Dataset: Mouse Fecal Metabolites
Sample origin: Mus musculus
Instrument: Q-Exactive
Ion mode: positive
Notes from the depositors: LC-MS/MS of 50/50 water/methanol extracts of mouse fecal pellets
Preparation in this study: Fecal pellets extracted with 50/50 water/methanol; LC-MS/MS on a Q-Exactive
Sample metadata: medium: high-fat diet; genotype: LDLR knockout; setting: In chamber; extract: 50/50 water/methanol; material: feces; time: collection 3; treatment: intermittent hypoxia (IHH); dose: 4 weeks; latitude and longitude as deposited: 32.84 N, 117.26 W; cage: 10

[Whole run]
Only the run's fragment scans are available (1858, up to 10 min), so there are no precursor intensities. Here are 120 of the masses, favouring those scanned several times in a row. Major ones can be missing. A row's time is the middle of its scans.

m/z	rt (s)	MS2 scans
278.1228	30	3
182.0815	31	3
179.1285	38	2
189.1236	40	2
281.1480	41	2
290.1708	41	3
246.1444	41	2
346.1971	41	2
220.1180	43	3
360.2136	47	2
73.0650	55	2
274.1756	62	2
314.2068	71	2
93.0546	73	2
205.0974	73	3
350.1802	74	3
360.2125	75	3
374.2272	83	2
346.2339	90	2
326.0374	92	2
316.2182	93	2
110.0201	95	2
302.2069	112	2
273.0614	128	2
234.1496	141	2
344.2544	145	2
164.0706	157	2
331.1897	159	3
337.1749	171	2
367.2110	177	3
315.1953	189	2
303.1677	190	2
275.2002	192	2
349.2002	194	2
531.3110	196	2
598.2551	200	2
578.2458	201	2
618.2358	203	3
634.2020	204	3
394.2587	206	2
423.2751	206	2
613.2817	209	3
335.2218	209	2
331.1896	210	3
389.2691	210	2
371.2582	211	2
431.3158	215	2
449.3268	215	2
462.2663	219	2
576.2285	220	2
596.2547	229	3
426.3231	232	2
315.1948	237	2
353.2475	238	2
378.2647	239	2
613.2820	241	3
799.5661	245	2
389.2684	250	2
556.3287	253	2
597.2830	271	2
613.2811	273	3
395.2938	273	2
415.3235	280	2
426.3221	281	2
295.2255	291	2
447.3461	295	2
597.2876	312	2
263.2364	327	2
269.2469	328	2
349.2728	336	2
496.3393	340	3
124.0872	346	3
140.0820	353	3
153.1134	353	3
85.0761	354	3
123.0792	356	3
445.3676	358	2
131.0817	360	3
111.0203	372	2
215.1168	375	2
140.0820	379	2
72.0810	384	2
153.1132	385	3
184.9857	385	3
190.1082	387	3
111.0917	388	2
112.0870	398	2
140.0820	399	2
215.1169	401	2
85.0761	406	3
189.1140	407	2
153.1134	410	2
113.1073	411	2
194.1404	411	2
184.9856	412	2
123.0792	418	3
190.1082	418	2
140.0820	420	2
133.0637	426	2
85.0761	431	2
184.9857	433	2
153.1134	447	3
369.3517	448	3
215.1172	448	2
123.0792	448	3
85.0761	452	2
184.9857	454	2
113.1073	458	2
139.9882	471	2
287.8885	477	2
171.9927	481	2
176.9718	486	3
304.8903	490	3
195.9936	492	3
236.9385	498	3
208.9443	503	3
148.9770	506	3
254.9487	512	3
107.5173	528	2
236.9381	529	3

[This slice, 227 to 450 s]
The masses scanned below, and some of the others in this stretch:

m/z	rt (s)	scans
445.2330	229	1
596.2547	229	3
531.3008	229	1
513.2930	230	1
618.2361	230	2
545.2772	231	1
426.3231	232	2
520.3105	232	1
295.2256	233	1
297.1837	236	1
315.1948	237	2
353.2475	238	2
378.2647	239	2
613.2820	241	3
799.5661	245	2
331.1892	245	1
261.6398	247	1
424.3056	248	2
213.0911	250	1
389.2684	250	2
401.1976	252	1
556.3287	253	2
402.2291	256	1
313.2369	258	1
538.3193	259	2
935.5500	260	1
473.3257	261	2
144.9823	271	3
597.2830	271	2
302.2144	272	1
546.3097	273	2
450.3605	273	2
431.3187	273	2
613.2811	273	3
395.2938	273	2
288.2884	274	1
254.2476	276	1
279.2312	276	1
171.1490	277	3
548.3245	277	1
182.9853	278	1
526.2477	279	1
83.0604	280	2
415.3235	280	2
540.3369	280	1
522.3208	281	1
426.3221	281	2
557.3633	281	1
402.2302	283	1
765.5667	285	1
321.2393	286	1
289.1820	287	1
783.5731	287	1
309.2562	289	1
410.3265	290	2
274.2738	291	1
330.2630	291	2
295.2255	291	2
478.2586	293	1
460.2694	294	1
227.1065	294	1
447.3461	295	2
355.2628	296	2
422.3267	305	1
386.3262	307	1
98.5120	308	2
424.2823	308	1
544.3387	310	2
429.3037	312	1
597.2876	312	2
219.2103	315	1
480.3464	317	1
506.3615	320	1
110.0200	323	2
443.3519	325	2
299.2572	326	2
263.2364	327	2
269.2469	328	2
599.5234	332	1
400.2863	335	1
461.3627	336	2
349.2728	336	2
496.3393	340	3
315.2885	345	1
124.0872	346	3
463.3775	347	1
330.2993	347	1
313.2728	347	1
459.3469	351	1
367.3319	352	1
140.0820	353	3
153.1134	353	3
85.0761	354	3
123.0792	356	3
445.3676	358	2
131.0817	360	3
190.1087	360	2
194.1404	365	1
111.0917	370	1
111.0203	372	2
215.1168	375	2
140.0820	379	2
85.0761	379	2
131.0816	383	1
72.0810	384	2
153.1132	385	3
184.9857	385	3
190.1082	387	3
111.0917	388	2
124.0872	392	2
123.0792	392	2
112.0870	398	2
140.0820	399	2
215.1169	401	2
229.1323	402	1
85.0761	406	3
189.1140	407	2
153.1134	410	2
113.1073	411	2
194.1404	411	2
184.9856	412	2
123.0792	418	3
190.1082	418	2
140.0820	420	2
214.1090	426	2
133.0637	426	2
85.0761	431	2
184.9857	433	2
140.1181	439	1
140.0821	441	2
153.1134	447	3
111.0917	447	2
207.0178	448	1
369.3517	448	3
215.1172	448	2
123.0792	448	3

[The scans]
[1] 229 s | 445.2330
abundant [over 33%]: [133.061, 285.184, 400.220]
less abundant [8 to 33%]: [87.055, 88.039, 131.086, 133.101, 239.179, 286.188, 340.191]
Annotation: Ion C24H33N2O6+, likely [M+H]+ of C24H32N2O6; structure open.
Peak formulas, by exact mass:
- 87.055: C3H7N2O+
- 88.039: C3H6NO2+
- 131.086: C10H11+
- 133.061: C4H9N2O3+
- 133.101: C10H13+
- 239.179: C18H23+
- 285.184: C19H25O2+ (C5H8N2O4 lost)
- 340.191: C21H26NO3+ (C3H7NO3 lost)

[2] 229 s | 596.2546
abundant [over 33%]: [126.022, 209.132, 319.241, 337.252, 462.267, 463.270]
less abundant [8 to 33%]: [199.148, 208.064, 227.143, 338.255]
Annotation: [M+H]+ of C26H45NO10S2; a weak lead is 3-Sulfocholyltaurine, CC(CCC(=O)NCCS(=O)(=O)O)C1CCC2C3C(O)CC4CC(OS(=O)(=O)O)CCC4(C)C3CC(O)C12C or something close to it. Class: Steroids and steroid derivatives.
Peak formulas, by exact mass:
- 126.022: C2H8NO3S+
- 199.148: C15H19+
- 208.064: C7H14NO4S+
- 209.132: C16H17+
- 227.143: C16H19O+
- 319.241: C24H31+
- 337.252: C24H33O+
- 462.267: C22H40NO9+ (C4H6OS2 lost)
Chance of each structure for C26H45NO10S2 [M+H]+:
- 3-Sulfocholyltaurine, CC(CCC(=O)NCCS(=O)(=O)O)C1CCC2C3C(O)CC4CC(OS(=O)(=O)O)CCC4(C)C3CC(O)C12C, p=0.40
- CC(CCC(=O)NCCS(=O)(=O)O)C1CCC2C3C(OS(=O)(=O)O)CC4CC(O)CCC4(C)C3CC(O)C12C, p=0.13
- CC(CCC(=O)NCCS(=O)(=O)O)C1CCC2C3C(OS(=O)(=O)O)C(O)C4CC(O)CCC4(C)C3CCC12C, p=0.06
- none of these, p=0.41

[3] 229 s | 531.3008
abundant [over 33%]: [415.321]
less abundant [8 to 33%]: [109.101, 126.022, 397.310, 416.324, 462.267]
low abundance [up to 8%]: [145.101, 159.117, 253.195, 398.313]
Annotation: Ion C27H47O8S+, likely [M+H]+ of C27H46O8S; structure open.

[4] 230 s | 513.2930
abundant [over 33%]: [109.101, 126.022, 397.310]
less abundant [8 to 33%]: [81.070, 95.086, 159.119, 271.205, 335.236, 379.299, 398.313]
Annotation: Elutes with scan 3, and together they fit one molecule, C27H46O8S, as [M+H]+ there and [M+H-H2O]+ here. Going by this scan only: Low-mass fragments fit 109.101 C8H13+, 95.086 C7H11+, 81.070 C6H9+.

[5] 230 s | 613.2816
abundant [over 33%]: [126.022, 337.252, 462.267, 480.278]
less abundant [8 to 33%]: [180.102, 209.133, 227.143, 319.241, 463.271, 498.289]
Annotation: [M+NH4]+ of C26H45NO10S2; a weak lead is 3-Sulfocholyltaurine, CC(CCC(=O)NCCS(=O)(=O)O)C1CCC2C3C(O)CC4CC(OS(=O)(=O)O)CCC4(C)C3CC(O)C12C or something close to it. Class: Steroids and steroid derivatives.
Peak formulas, by exact mass:
- 126.022: C2H8NO3S+
- 180.102: C10H14NO2+
- 227.143: C16H19O+
- 498.289: C23H48NO6S2+ (C3HNO4 lost)
Chance of each structure for C26H45NO10S2 [M+NH4]+:
- 3-Sulfocholyltaurine, CC(CCC(=O)NCCS(=O)(=O)O)C1CCC2C3C(O)CC4CC(OS(=O)(=O)O)CCC4(C)C3CC(O)C12C, p=0.28
- CC(CCC(=O)NCCS(=O)(=O)O)C1CCC2C3C(OS(=O)(=O)O)CC4CC(O)CCC4(C)C3CC(O)C12C, p=0.14
- CC(CCC(=O)NCCS(=O)(=O)O)C1CCC2C3C(O)CC4CC(O)CCC4(C)C3CC(OS(=O)(=O)O)C12C (in silico), p=0.03
- none of these, p=0.55

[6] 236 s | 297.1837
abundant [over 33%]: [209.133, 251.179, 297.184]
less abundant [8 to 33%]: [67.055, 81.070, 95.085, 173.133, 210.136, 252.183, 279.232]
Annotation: [M+H]+ of C20H24O2; a weak lead is CC(C)c1ccc2c(c1)CCC1C3=C(CCC21C)C(=O)OC3 or something close to it.
Peak formulas, by exact mass:
- 67.055: C5H7+
- 81.070: C6H9+
- 95.085: C7H11+
- 173.133: C13H17+ (C7H8O2 lost)
- 209.133: C16H17+ (C4H8O2 lost)
- 251.179: C19H23+ (CH2O2 lost)
- 297.184: C20H25O2+ precursor
Chance of each structure for C20H24O2 [M+H]+:
- CC(C)c1ccc2c(c1)CCC1C3=C(CCC21C)C(=O)OC3, p=0.44
- none of these, p=0.56

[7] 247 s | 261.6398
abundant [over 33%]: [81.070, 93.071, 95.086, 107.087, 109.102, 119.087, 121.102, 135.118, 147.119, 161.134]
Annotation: No confident match or formula.

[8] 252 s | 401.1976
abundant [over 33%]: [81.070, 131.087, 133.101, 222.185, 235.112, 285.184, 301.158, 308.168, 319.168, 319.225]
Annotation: Low-mass fragments fit 133.101 C10H13+, 81.070 C6H9+.

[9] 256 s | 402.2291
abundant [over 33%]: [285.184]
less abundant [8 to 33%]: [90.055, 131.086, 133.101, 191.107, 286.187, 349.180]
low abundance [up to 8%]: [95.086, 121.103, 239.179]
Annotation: Tentative composition C23H32NO5+.
Peak formulas, by exact mass:
- 90.055: C3H8NO2+
- 95.086: C7H11+
- 131.086: C10H11+
- 133.101: C10H13+
- 191.107: C12H15O2+
- 239.179: C18H23+ (C5H9NO5 lost)
- 285.184: C19H25O2+ (C4H7NO3 lost)
- 349.180: C23H25O3+ (2 H2O + NH3 lost)
Chance of each structure for C23H31NO5 [M+H]+:
- CC(NC(=O)C(C)c1ccc2c(c1)CCC1C(C)(C(=O)O)CCCC21C)C(=O)O (in silico), p=0.12
- none of these, p=0.88

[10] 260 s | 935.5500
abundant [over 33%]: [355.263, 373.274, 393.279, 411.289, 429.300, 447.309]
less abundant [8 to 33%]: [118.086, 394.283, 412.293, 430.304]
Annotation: Low-mass fragments fit 118.086 C5H12NO2+.

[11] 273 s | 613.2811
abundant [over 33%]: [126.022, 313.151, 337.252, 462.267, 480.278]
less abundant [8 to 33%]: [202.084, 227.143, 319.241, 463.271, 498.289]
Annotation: [M+NH4]+ of C26H45NO10S2; a weak lead is 3-Sulfocholyltaurine, CC(CCC(=O)NCCS(=O)(=O)O)C1CCC2C3C(O)CC4CC(OS(=O)(=O)O)CCC4(C)C3CC(O)C12C or something close to it. Class: Steroids and steroid derivatives.
Peak formulas, by exact mass:
- 126.022: C2H8NO3S+
- 227.143: C16H19O+
- 498.289: C23H48NO6S2+ (C3HNO4 lost)
Chance of each structure for C26H45NO10S2 [M+NH4]+:
- 3-Sulfocholyltaurine, CC(CCC(=O)NCCS(=O)(=O)O)C1CCC2C3C(O)CC4CC(OS(=O)(=O)O)CCC4(C)C3CC(O)C12C, p=0.16
- CC(CCC(=O)NCCS(=O)(=O)O)C1CCC2C3C(OS(=O)(=O)O)CC4CC(O)CCC4(C)C3CC(O)C12C, p=0.04
- none of these, p=0.80

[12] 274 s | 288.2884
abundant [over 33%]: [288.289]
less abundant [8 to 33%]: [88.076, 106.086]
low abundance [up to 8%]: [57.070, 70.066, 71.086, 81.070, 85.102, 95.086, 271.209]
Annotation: Tentative composition C17H38NO2+.
Peak formulas, by exact mass:
- 57.070: C4H9+
- 70.066: C4H8N+
- 71.086: C5H11+
- 81.070: C6H9+
- 85.102: C6H13+
- 88.076: C4H10NO+
- 95.086: C7H11+
- 106.086: C4H12NO2+ (C13H26 lost)
- 288.289: C17H38NO2+ precursor
Chance of each structure for C17H34O2 [M+NH4]+:
- Methyl hexadecanoate, CCCCCCCCCCCCCCCC(=O)OC, p=0.28
- FA 17:0, CCCCCCCCCCCCCCCCC(=O)O, p=0.05
- none of these, p=0.67

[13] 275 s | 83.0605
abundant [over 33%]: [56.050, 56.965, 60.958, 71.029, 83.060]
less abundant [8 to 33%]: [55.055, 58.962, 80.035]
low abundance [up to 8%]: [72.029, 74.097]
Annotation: Composition C4H7N2+; not identified further. A better scan would help confirm this.

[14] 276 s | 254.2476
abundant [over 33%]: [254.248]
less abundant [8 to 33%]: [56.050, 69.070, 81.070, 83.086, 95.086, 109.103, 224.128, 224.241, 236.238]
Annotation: Composition C16H32NO+; not identified further.
Peak formulas, by exact mass:
- 56.050: C3H6N+ (C13H26O lost)
- 69.070: C5H9+ (C11H23NO lost)
- 81.070: C6H9+ (C10H23NO lost)
- 83.086: C6H11+ (C10H21NO lost)
- 95.086: C7H11+ (C9H21NO lost)
- 236.238: C16H30N+ (H2O lost)
- 254.248: C16H32NO+ precursor

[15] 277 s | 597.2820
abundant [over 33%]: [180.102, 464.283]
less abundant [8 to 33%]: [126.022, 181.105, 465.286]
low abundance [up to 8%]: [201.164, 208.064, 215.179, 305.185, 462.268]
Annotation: Likely Taurochenodeoxycholic acid 3-sulfate, CC(CCC(=O)NCCS(=O)(=O)O)C1CCC2C3C(O)CC4CC(OS(=O)(=O)O)CCC4(C)C3CCC12C or a close isomer (C26H45NO9S2, [M+NH4]+). Class: Steroids and steroid derivatives.
Peak formulas, by exact mass:
- 126.022: C2H8NO3S+
- 180.102: C10H14NO2+
- 201.164: C15H21+
- 208.064: C7H14NO4S+
- 215.179: C16H23+
Chance of each structure for C26H45NO9S2 [M+NH4]+:
- Taurochenodeoxycholic acid 3-sulfate, CC(CCC(=O)NCCS(=O)(=O)O)C1CCC2C3C(O)CC4CC(OS(=O)(=O)O)CCC4(C)C3CCC12C, p=0.44
- Taurochenodeoxycholic acid 7-sulfate, CC(CCC(=O)NCCS(=O)(=O)O)C1CCC2C3C(OS(=O)(=O)O)CC4CC(O)CCC4(C)C3CCC12C, p=0.08
- taurodeoxycholic acid 3-sulfate, CC(CCC(=O)NCCS(=O)(=O)O)C1CCC2C3CCC4CC(OS(=O)(=O)O)CCC4(C)C3CC(O)C12C, p=0.07
- none of these, p=0.41

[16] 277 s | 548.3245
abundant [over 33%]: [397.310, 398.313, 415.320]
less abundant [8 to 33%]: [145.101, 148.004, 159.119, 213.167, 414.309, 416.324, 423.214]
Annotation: Ion C27H50NO8S+, likely [M+NH4]+ of C27H46O8S; structure open.

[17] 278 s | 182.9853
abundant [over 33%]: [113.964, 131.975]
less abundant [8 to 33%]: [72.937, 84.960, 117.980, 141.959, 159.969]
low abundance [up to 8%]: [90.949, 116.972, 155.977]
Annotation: Likely inorganic or metal-containing ion.

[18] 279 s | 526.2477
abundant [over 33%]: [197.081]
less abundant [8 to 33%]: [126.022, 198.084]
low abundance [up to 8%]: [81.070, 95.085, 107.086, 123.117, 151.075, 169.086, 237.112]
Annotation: Low-mass fragments fit 123.117 C9H15+, 95.085 C7H11+.

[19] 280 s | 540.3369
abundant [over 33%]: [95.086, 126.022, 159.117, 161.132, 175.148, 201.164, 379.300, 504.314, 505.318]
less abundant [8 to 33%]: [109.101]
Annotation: Composition C29H50NO6S+; not identified further. Class: Steroids and steroid derivatives. A better scan would help confirm this.
Peak formulas, by exact mass:
- 95.086: C7H11+
- 109.101: C8H13+
- 126.022: C2H8NO3S+
- 159.117: C12H15+
- 161.132: C12H17+
- 175.148: C13H19+
- 201.164: C15H21+
- 379.300: C27H39O+
- 504.314: C29H46NO4S+ (2 H2O lost)

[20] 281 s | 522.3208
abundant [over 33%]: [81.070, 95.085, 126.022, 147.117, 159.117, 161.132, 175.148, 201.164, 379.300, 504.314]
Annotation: Low-mass fragments fit 161.132 C12H17+, 159.117 C12H15+, 147.117 C11H15+, 95.085 C7H11+, 81.070 C6H9+. Tentative formulas, best first: C32H44NO5+, score 0.46.

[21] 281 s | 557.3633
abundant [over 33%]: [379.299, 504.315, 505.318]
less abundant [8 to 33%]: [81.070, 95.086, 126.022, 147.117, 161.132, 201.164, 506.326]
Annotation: Ion C29H53N2O6S+, likely [M+NH4]+ of C29H49NO6S; structure open. Class: Steroids and steroid derivatives.
Peak formulas, by exact mass:
- 81.070: C6H9+
- 95.086: C7H11+
- 126.022: C2H8NO3S+
- 147.117: C11H15+
- 161.132: C12H17+
- 201.164: C15H21+
- 504.315: C29H46NO4S+ (2 H2O + NH3 lost)

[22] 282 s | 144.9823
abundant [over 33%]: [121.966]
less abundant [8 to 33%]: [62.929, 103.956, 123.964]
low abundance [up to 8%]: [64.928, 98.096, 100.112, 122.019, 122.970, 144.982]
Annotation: Likely inorganic or metal-containing ion.

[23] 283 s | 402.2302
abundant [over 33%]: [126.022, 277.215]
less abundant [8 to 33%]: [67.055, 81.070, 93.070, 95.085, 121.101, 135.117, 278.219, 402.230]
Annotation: Tentatively the lipid FA 18:3;O amide of taurine (C20H35NO5S, [M+H]+).
Peak formulas, by exact mass:
- 67.055: C5H7+
- 81.070: C6H9+
- 93.070: C7H9+
- 95.085: C7H11+
- 121.101: C9H13+
- 126.022: C2H8NO3S+
- 135.117: C10H15+
- 277.215: C18H29O2+ (C2H7NO3S lost)
- 402.230: C20H36NO5S+ precursor

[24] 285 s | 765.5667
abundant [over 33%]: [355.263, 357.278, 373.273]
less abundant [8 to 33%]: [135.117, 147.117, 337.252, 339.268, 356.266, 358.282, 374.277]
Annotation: [M+H]+ of C48H76O7; a weak lead is CC(CCC(=O)OC1CCC2(C)C(C1)CC(O)C1C2CCC2(C)C(C(C)CCC(=O)O)CCC12)C1CCC2C3C(=O)CC4CC(O)CCC4(C)C3CCC12C or something close to it. Class: Steroids and steroid derivatives. A better scan would help confirm this.
Peak formulas, by exact mass:
- 135.117: C10H15+
- 147.117: C11H15+
- 337.252: C24H33O+
- 339.268: C24H35O+
- 355.263: C24H35O2+
- 357.278: C24H37O2+
- 373.273: C24H37O3+
Chance of each structure:
- CC(CCC(=O)OC1CCC2(C)C(C1)CC(O)C1C2CCC2(C)C(C(C)CCC(=O)O)CCC12)C1CCC2C3C(=O)CC4CC(O)CCC4(C)C3CCC12C as [M+H]+, p=0.22
- CC(CCC(=O)O)C1CCC2C3C(O)CC4CC(OC(=O)CCC(C)C5CCC6C7C(O)CC8CC(O)CCC8(C)C7CC(O)C56C)CCC4(C)C3CCC12C as [M+H-H2O]+, p=0.07
- CC(CCC(=O)OC1CCC2(C)C(CCC3C2CC(O)C2(C)C(C(C)CCC(=O)O)CCC32)C1)C1CCC2C3CCC4CC(O)CCC4(C)C3CC(=O)C12C as [M+H]+, p=0.04
- none of these, p=0.67

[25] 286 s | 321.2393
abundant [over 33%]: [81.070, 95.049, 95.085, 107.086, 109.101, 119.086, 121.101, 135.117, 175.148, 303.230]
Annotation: Ion C20H33O3+, likely [M+H]+ of C20H32O3; structure open.
Peak formulas, by exact mass:
- 81.070: C6H9+
- 95.049: C6H7O+
- 95.085: C7H11+
- 107.086: C8H11+
- 109.101: C8H13+
- 119.086: C9H11+
- 121.101: C9H13+
- 135.117: C10H15+ (C10H18O3 lost)
- 175.148: C13H19+ (C7H14O3 lost)
- 303.230: C20H31O2+ (H2O lost)

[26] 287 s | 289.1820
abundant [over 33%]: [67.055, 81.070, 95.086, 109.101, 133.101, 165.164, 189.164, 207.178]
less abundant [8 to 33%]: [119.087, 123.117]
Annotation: Ion C18H25O3+, likely [M+H]+ of C18H24O3; structure open. A better scan would help confirm this.
Peak formulas, by exact mass:
- 67.055: C5H7+
- 81.070: C6H9+
- 95.086: C7H11+ (C11H14O3 lost)
- 109.101: C8H13+ (C10H12O3 lost)
- 123.117: C9H15+ (C9H10O3 lost)
- 133.101: C10H13+ (C8H12O3 lost)
- 165.164: C12H21+ (C6H4O3 lost)
- 189.164: C14H21+ (C4H4O3 lost)

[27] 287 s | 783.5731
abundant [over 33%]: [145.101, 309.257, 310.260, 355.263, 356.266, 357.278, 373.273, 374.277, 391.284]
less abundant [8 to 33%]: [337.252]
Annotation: Tentative composition C48H79O8+.
Peak formulas, by exact mass:
- 145.101: C11H13+
- 309.257: C23H33+
- 337.252: C24H33O+
- 355.263: C24H35O2+
- 357.278: C24H37O2+
- 373.273: C24H37O3+
- 391.284: C24H39O4+

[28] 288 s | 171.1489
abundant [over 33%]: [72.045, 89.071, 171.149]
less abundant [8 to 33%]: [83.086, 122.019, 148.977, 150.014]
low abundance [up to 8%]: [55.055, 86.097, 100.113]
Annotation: [M+H]+ of C9H18N2O; best candidate, uncertain: 3-Cyclohexyl-1,1-dimethylurea, CN(C)C(=O)NC1CCCCC1. Class: Organic carbonic acids and derivatives.
Peak formulas, by exact mass:
- 55.055: C4H7+ (C5H12N2O lost)
- 72.045: C3H6NO+ (C6H13N lost)
- 83.086: C6H11+ (C3H8N2O lost)
- 86.097: C5H12N+ (C4H7NO lost)
- 89.071: C3H9N2O+ (C6H10 lost)
- 100.113: C6H14N+ (C3H5NO lost)
- 171.149: C9H19N2O+ precursor
Chance of each structure for C9H18N2O [M+H]+:
- 3-Cyclohexyl-1,1-dimethylurea, CN(C)C(=O)NC1CCCCC1, p=0.63
- none of these, p=0.37

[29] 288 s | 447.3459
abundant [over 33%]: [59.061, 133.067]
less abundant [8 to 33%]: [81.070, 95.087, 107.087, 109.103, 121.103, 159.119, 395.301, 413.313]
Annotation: Tentative composition C28H47O4+. A better scan would help confirm this. Some main peaks are unassigned, so the spectrum may be mixed.

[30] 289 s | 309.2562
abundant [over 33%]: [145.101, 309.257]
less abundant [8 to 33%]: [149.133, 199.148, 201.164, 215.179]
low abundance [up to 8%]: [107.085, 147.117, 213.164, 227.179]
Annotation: Tentative composition C23H33+. Possibly formed in the source.
Peak formulas, by exact mass:
- 107.085: C8H11+
- 145.101: C11H13+ (C12H20 lost)
- 147.117: C11H15+ (C12H18 lost)
- 149.133: C11H17+ (C12H16 lost)
- 199.148: C15H19+ (C8H14 lost)
- 201.164: C15H21+ (C8H12 lost)
- 213.164: C16H21+ (C7H12 lost)
- 215.179: C16H23+ (C7H10 lost)
- 227.179: C17H23+ (C6H10 lost)
- 309.257: C23H33+ precursor

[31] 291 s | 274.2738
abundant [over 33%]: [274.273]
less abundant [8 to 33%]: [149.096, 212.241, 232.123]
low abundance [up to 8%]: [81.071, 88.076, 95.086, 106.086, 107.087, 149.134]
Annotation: Composition C16H36NO2+; not identified further.

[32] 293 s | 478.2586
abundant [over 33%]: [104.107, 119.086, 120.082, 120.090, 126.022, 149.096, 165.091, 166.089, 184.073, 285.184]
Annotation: Low-mass fragments fit 119.086 C9H11+, 104.107 C5H14NO+. Possible markers: 104.107 (choline).

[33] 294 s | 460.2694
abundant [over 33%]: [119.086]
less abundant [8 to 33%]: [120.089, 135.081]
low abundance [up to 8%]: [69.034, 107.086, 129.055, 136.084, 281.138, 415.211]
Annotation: Low-mass fragments fit 119.086 C9H11+. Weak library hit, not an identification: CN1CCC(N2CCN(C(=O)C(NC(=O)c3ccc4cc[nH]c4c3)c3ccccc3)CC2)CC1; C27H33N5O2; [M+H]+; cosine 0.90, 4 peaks.

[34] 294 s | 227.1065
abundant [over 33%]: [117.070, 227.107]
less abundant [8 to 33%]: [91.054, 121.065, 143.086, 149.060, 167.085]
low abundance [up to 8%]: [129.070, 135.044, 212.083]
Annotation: [M+H]+ of C15H14O2; best candidate, uncertain: Pinosylvin methyl ether, COc1cc(O)cc(C=Cc2ccccc2)c1. Class: Stilbenes.
Peak formulas, by exact mass:
- 91.054: C7H7+ (C8H8O2 lost)
- 117.070: C9H9+ (C6H6O2 lost)
- 121.065: C8H9O+ (C7H6O lost)
- 129.070: C10H9+ (C5H6O2 lost)
- 135.044: C8H7O2+ (C7H8 lost)
- 143.086: C11H11+ (C4H4O2 lost)
- 149.060: C9H9O2+ (C6H6 lost)
- 167.085: C13H11+ (C2H4O2 lost)
- 212.083: C14H12O2+•
- 227.107: C15H15O2+ precursor
Chance of each structure for C15H14O2 [M+H]+:
- Pinosylvin methyl ether, COc1cc(O)cc(C=Cc2ccccc2)c1, p=0.65
- C=C1C(OC)=CC(=O)C1C=Cc1ccccc1, p=0.04
- 5-methoxy-2-[(E)-2-phenylethenyl]phenol, COc1ccc(C=Cc2ccccc2)c(O)c1, p=0.03
- none of these, p=0.28

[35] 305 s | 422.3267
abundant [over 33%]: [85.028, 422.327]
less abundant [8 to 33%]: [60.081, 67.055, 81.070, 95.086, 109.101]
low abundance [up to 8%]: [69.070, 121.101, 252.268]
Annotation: CAR 18:3, C25H43NO4, [M+H]+; acylcarnitine by its class-specific fragments. The chain is known only by its carbons and double bonds.
Peak formulas, by exact mass:
- 60.081: C3H10N+
- 67.055: C5H7+
- 69.070: C5H9+
- 81.070: C6H9+
- 85.028: C4H5O2+
- 95.086: C7H11+
- 109.101: C8H13+
- 121.101: C9H13+
- 252.268: C17H34N+ (C8H10O4 lost)
- 422.327: C25H44NO4+ precursor

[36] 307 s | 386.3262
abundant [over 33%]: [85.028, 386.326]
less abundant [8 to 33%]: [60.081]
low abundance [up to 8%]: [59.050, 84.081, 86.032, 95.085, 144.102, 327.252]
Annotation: acylcarnitine; CAR 15:0; C22H43NO4; [M+H]+.
Peak formulas, by exact mass:
- 60.081: C3H10N+
- 85.028: C4H5O2+
- 327.252: C19H35O4+ (C3H9N lost)
- 386.326: C22H44NO4+ precursor

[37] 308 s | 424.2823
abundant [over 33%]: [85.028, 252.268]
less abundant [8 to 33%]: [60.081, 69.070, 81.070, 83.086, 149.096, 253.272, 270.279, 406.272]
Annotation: Comes out with scan 36, and the two masses fit one molecule, C22H43NO4, as [M+H]+ there and [M+K]+ here. Probably CAR 15:0, C22H43NO4, as [M+K]+. This ion alone may not settle the call.
Peak formulas, by exact mass:
- 60.081: C3H10N+
- 69.070: C5H9+
- 81.070: C6H9+
- 83.086: C6H11+
- 85.028: C4H5O2+
- 149.096: C10H13O+
- 252.268: C17H34N+ (C5H9KO4 lost)
- 270.279: C17H36NO+ (C5H7KO3 lost)
- 406.272: C22H41KNO3+ (H2O lost)

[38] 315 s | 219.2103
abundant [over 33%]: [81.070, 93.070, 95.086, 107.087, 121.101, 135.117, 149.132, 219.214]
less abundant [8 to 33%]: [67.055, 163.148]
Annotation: Precursor loses C4H8 to 163.148. Tentative formulas, best first: C16H27+, score 0.83. Under C16H27+: fragment formulas: 163.148 C12H19+, 149.132 C11H17+, 135.117 C10H15+, 121.101 C9H13+, 107.087 C8H11+, 95.086 C7H11+, 93.070 C7H9+, 81.070 C6H9+, 67.055 C5H7+.

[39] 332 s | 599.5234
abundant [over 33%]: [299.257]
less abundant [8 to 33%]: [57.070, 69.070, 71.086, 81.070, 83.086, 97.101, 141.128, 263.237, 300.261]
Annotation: Tentative formulas, best first: C36H71O6+, score 0.76. If right, neutral C36H70O6, [M+H]+. Under C36H71O6+: fragment formulas: 299.257 C18H35O3+, 263.237 C18H31O+, 141.128 C9H17O+, 97.101 C7H13+, 83.086 C6H11+, 81.070 C6H9+, 71.086 C5H11+, 69.070 C5H9+, 57.070 C4H9+.

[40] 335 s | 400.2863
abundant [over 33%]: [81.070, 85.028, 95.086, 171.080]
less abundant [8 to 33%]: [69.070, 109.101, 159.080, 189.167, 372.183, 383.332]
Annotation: Low-mass fragments fit 109.101 C8H13+, 95.086 C7H11+, 85.028 C4H5O2+, 81.070 C6H9+, 69.070 C5H9+. Tentative formulas, best first: C22H42NO3S+, score 0.30; C25H38NO3+, score 0.14.

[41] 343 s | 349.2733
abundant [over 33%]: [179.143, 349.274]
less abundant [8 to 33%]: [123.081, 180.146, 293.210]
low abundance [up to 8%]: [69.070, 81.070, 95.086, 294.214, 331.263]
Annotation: Composition C22H37O3+; not identified further.
Peak formulas, by exact mass:
- 69.070: C5H9+
- 81.070: C6H9+
- 95.086: C7H11+
- 123.081: C8H11O+
- 179.143: C12H19O+ (C10H18O2 lost)
- 293.210: C18H29O3+ (C4H8 lost)
- 331.263: C22H35O2+ (H2O lost)
- 349.274: C22H37O3+ precursor

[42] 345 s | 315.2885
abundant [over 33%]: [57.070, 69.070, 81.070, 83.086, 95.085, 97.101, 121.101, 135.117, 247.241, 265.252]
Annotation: Ion C19H39O3+, likely [M+H]+ of C19H38O3; structure open. Class: Fatty Acyls.
Peak formulas, by exact mass:
- 57.070: C4H9+
- 69.070: C5H9+
- 81.070: C6H9+
- 83.086: C6H11+
- 95.085: C7H11+
- 97.101: C7H13+
- 121.101: C9H13+
- 135.117: C10H15+
- 247.241: C18H31+
- 265.252: C18H33O+

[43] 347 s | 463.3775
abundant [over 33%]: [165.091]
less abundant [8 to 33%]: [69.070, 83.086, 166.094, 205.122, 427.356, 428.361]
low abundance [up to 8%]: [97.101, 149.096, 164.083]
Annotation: Composition C29H51O4+; not identified further. Class: Prenol lipids.
Peak formulas, by exact mass:
- 69.070: C5H9+
- 83.086: C6H11+
- 97.101: C7H13+
- 149.096: C10H13O+
- 165.091: C10H13O2+
- 205.122: C13H17O2+
- 427.356: C29H47O2+ (2 H2O lost)

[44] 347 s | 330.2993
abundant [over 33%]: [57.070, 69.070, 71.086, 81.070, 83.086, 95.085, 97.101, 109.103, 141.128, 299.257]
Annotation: Ion C19H40NO3+, likely [M+NH4]+ of C19H36O3; structure open.
Peak formulas, by exact mass:
- 57.070: C4H9+
- 69.070: C5H9+
- 71.086: C5H11+
- 81.070: C6H9+
- 83.086: C6H11+
- 95.085: C7H11+
- 97.101: C7H13+
- 141.128: C9H17O+ (C10H23NO2 lost)
- 299.257: C18H35O3+ (CH5N lost)

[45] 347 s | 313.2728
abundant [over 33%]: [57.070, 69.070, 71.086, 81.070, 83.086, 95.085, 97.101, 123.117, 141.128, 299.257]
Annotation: Elutes with scan 44, and together they fit one molecule, C19H36O3, as [M+NH4]+ there and [M+H]+ here. So this ion is probably C19H37O3+.
Peak formulas, by exact mass:
- 57.070: C4H9+
- 69.070: C5H9+
- 71.086: C5H11+
- 81.070: C6H9+
- 83.086: C6H11+
- 95.085: C7H11+
- 97.101: C7H13+
- 123.117: C9H15+ (C10H22O3 lost)
- 141.128: C9H17O+ (C10H20O2 lost)
- 299.257: C18H35O3+ (CH2 lost)

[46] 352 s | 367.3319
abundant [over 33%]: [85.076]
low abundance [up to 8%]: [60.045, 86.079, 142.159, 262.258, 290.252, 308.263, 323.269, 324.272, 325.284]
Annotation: [M+H]+ of C22H42N2O2; a weak lead is 12-hydroxy-N-pyrrolidin-1-yloctadec-9-enamide, CCCCCCC(O)CC=CCCCCCCCC(=O)NN1CCCC1 or something close to it.
Peak formulas, by exact mass:
- 85.076: C4H9N2+
- 323.269: C19H35N2O2+ (C3H8 lost)
- 325.284: C19H37N2O2+ (C3H6 lost)

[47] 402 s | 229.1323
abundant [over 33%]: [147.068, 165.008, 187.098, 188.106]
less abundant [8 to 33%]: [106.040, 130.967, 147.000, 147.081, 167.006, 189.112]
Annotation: Tentative formulas, best first: C14H17N2O+, score 0.20.

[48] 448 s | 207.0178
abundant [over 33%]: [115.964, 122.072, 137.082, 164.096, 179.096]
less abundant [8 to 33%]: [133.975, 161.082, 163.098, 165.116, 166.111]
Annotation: Not annotated.

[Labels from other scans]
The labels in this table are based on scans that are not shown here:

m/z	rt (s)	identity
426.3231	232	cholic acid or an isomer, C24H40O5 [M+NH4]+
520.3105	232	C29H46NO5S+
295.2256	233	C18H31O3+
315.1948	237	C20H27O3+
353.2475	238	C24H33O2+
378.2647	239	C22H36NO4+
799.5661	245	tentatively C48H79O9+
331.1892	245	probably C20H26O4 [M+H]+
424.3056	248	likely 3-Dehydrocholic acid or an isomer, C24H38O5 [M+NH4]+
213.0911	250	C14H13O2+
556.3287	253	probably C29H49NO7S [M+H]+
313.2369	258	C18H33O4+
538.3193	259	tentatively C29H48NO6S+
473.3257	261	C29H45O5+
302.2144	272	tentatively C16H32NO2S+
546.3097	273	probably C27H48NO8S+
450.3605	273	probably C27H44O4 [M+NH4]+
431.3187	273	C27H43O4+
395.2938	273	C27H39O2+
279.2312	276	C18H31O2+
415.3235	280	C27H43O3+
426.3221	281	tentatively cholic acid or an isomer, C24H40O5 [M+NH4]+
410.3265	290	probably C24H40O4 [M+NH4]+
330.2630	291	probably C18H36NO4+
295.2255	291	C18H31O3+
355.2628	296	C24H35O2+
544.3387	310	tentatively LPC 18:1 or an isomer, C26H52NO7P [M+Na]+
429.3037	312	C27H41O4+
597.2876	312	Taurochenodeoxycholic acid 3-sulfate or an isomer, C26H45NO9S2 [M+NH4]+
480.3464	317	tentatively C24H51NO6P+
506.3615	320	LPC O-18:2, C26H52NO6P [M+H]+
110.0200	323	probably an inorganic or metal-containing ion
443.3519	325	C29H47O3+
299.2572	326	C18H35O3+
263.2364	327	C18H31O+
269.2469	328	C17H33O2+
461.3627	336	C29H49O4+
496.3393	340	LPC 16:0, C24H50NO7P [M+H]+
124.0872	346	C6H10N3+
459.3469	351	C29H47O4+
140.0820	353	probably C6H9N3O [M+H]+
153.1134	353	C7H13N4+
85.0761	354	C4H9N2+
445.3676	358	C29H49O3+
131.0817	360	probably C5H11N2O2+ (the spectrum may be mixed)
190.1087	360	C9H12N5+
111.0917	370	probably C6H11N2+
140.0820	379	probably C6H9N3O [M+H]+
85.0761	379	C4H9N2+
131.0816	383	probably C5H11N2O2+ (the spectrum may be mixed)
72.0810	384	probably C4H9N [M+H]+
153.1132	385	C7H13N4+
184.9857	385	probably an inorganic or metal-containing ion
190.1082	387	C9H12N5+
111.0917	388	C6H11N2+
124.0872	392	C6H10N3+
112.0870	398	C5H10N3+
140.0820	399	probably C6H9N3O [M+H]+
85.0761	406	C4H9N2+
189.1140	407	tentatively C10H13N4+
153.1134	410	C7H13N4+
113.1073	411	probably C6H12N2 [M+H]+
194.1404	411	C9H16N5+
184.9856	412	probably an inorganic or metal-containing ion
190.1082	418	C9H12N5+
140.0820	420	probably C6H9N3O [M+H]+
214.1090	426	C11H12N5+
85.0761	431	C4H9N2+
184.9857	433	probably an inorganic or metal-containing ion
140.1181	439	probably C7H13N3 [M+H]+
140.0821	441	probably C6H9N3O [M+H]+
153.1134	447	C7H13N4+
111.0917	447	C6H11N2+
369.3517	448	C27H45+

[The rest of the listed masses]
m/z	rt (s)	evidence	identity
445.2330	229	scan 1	probably C24H32N2O6 [M+H]+
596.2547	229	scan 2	tentatively 3-Sulfocholyltaurine or an isomer, C26H45NO10S2 [M+H]+
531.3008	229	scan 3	probably C27H46O8S [M+H]+
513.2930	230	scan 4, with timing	probably [M+H-H2O]+ of the molecule that gives 531.3008 (C27H46O8S)
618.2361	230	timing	probably [M+Na]+ of the molecule that gives 596.2547 (tentatively 3-Sulfocholyltaurine or an isomer)
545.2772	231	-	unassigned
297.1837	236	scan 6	tentatively CC(C)c1ccc2c(c1)CCC1C3=C(CCC21C)C(=O)OC3 or an isomer, C20H24O2 [M+H]+
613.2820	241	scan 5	tentatively 3-Sulfocholyltaurine or an isomer, C26H45NO10S2 [M+NH4]+
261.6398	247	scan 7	unassigned
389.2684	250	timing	probably [M+H-H2O]+ of the molecule that gives 424.3056 (likely 3-Dehydrocholic acid or an isomer)
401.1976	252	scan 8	unassigned
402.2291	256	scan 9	tentatively C23H32NO5+
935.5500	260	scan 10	unassigned
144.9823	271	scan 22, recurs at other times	probably an inorganic or metal-containing ion (perhaps background, or a peak's tail)
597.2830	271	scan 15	likely Taurochenodeoxycholic acid 3-sulfate or an isomer, C26H45NO9S2 [M+NH4]+
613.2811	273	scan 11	tentatively 3-Sulfocholyltaurine or an isomer, C26H45NO10S2 [M+NH4]+
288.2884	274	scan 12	tentatively C17H38NO2+
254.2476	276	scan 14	C16H32NO+
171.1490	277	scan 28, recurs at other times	tentatively 3-Cyclohexyl-1,1-dimethylurea, C9H18N2O [M+H]+ (perhaps background, or a peak's tail)
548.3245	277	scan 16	probably C27H46O8S [M+NH4]+
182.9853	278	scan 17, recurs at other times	probably an inorganic or metal-containing ion (perhaps background, or a peak's tail)
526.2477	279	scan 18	unassigned
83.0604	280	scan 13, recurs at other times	probably C4H7N2+ (perhaps background, or a peak's tail)
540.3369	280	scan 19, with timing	probably [M+H]+ of the molecule that gives 557.3633 (C29H49NO6S)
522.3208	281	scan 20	unassigned
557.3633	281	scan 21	probably C29H49NO6S [M+NH4]+
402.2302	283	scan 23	tentatively FA 18:3;O amide of taurine, C20H35NO5S [M+H]+
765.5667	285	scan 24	tentatively CC(CCC(=O)OC1CCC2(C)C(C1)CC(O)C1C2CCC2(C)C(C(C)CCC(=O)O)CCC12)C1CCC2C3C(=O)CC4CC(O)CCC4(C)C3CCC12C or an isomer, C48H76O7 [M+H]+
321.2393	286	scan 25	probably C20H32O3 [M+H]+
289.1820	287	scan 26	probably C18H24O3 [M+H]+
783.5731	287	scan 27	tentatively C48H79O8+
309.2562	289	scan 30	tentatively C23H33+
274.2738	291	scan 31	probably C16H36NO2+
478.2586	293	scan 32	unassigned
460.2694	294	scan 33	unassigned
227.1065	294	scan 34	tentatively Pinosylvin methyl ether, C15H14O2 [M+H]+
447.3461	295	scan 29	tentatively C28H47O4+ (the spectrum may be mixed)
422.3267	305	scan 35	CAR 18:3, C25H43NO4 [M+H]+
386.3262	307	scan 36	CAR 15:0, C22H43NO4 [M+H]+
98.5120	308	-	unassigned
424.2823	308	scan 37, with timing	probably [M+K]+ of the molecule that gives 386.3262 (CAR 15:0)
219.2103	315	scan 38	unassigned
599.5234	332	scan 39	unassigned
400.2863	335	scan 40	unassigned
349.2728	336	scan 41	C22H37O3+
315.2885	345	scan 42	probably C19H38O3 [M+H]+
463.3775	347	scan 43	C29H51O4+
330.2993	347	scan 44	probably C19H36O3 [M+NH4]+
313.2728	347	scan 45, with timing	probably [M+H]+ of the molecule that gives 330.2993 (C19H36O3)
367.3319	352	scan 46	tentatively 12-hydroxy-N-pyrrolidin-1-yloctadec-9-enamide or an isomer, C22H42N2O2 [M+H]+
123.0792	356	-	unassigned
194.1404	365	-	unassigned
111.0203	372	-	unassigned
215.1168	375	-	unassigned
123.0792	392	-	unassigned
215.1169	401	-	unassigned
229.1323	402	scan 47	unassigned
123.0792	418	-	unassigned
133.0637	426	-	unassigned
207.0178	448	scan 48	unassigned
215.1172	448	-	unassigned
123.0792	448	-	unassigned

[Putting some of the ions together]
- At 229 s, 2 masses probably come from one molecule, tentatively 3-Sulfocholyltaurine or an isomer (C26H45NO10S2): 596.2547 [M+H]+ and 618.2361 [M+Na]+.
- At 229 s, 2 masses probably come from one molecule, C27H46O8S: 531.3008 [M+H]+ and 513.2930 [M+H-H2O]+.
- At 248 s, 2 masses probably come from one molecule, likely 3-Dehydrocholic acid or an isomer (C24H38O5): 424.3056 [M+NH4]+ and 389.2684 [M+H-H2O]+.
- At 281 s, 2 masses probably come from one molecule, C29H49NO6S: 557.3633 [M+NH4]+ and 540.3369 [M+H]+.
- At 307 s, 2 masses probably come from one molecule, CAR 15:0 (C22H43NO4): 386.3262 [M+H]+ and 424.2823 [M+K]+.
- At 347 s, 2 masses probably come from one molecule, C19H36O3: 330.2993 [M+NH4]+ and 313.2728 [M+H]+.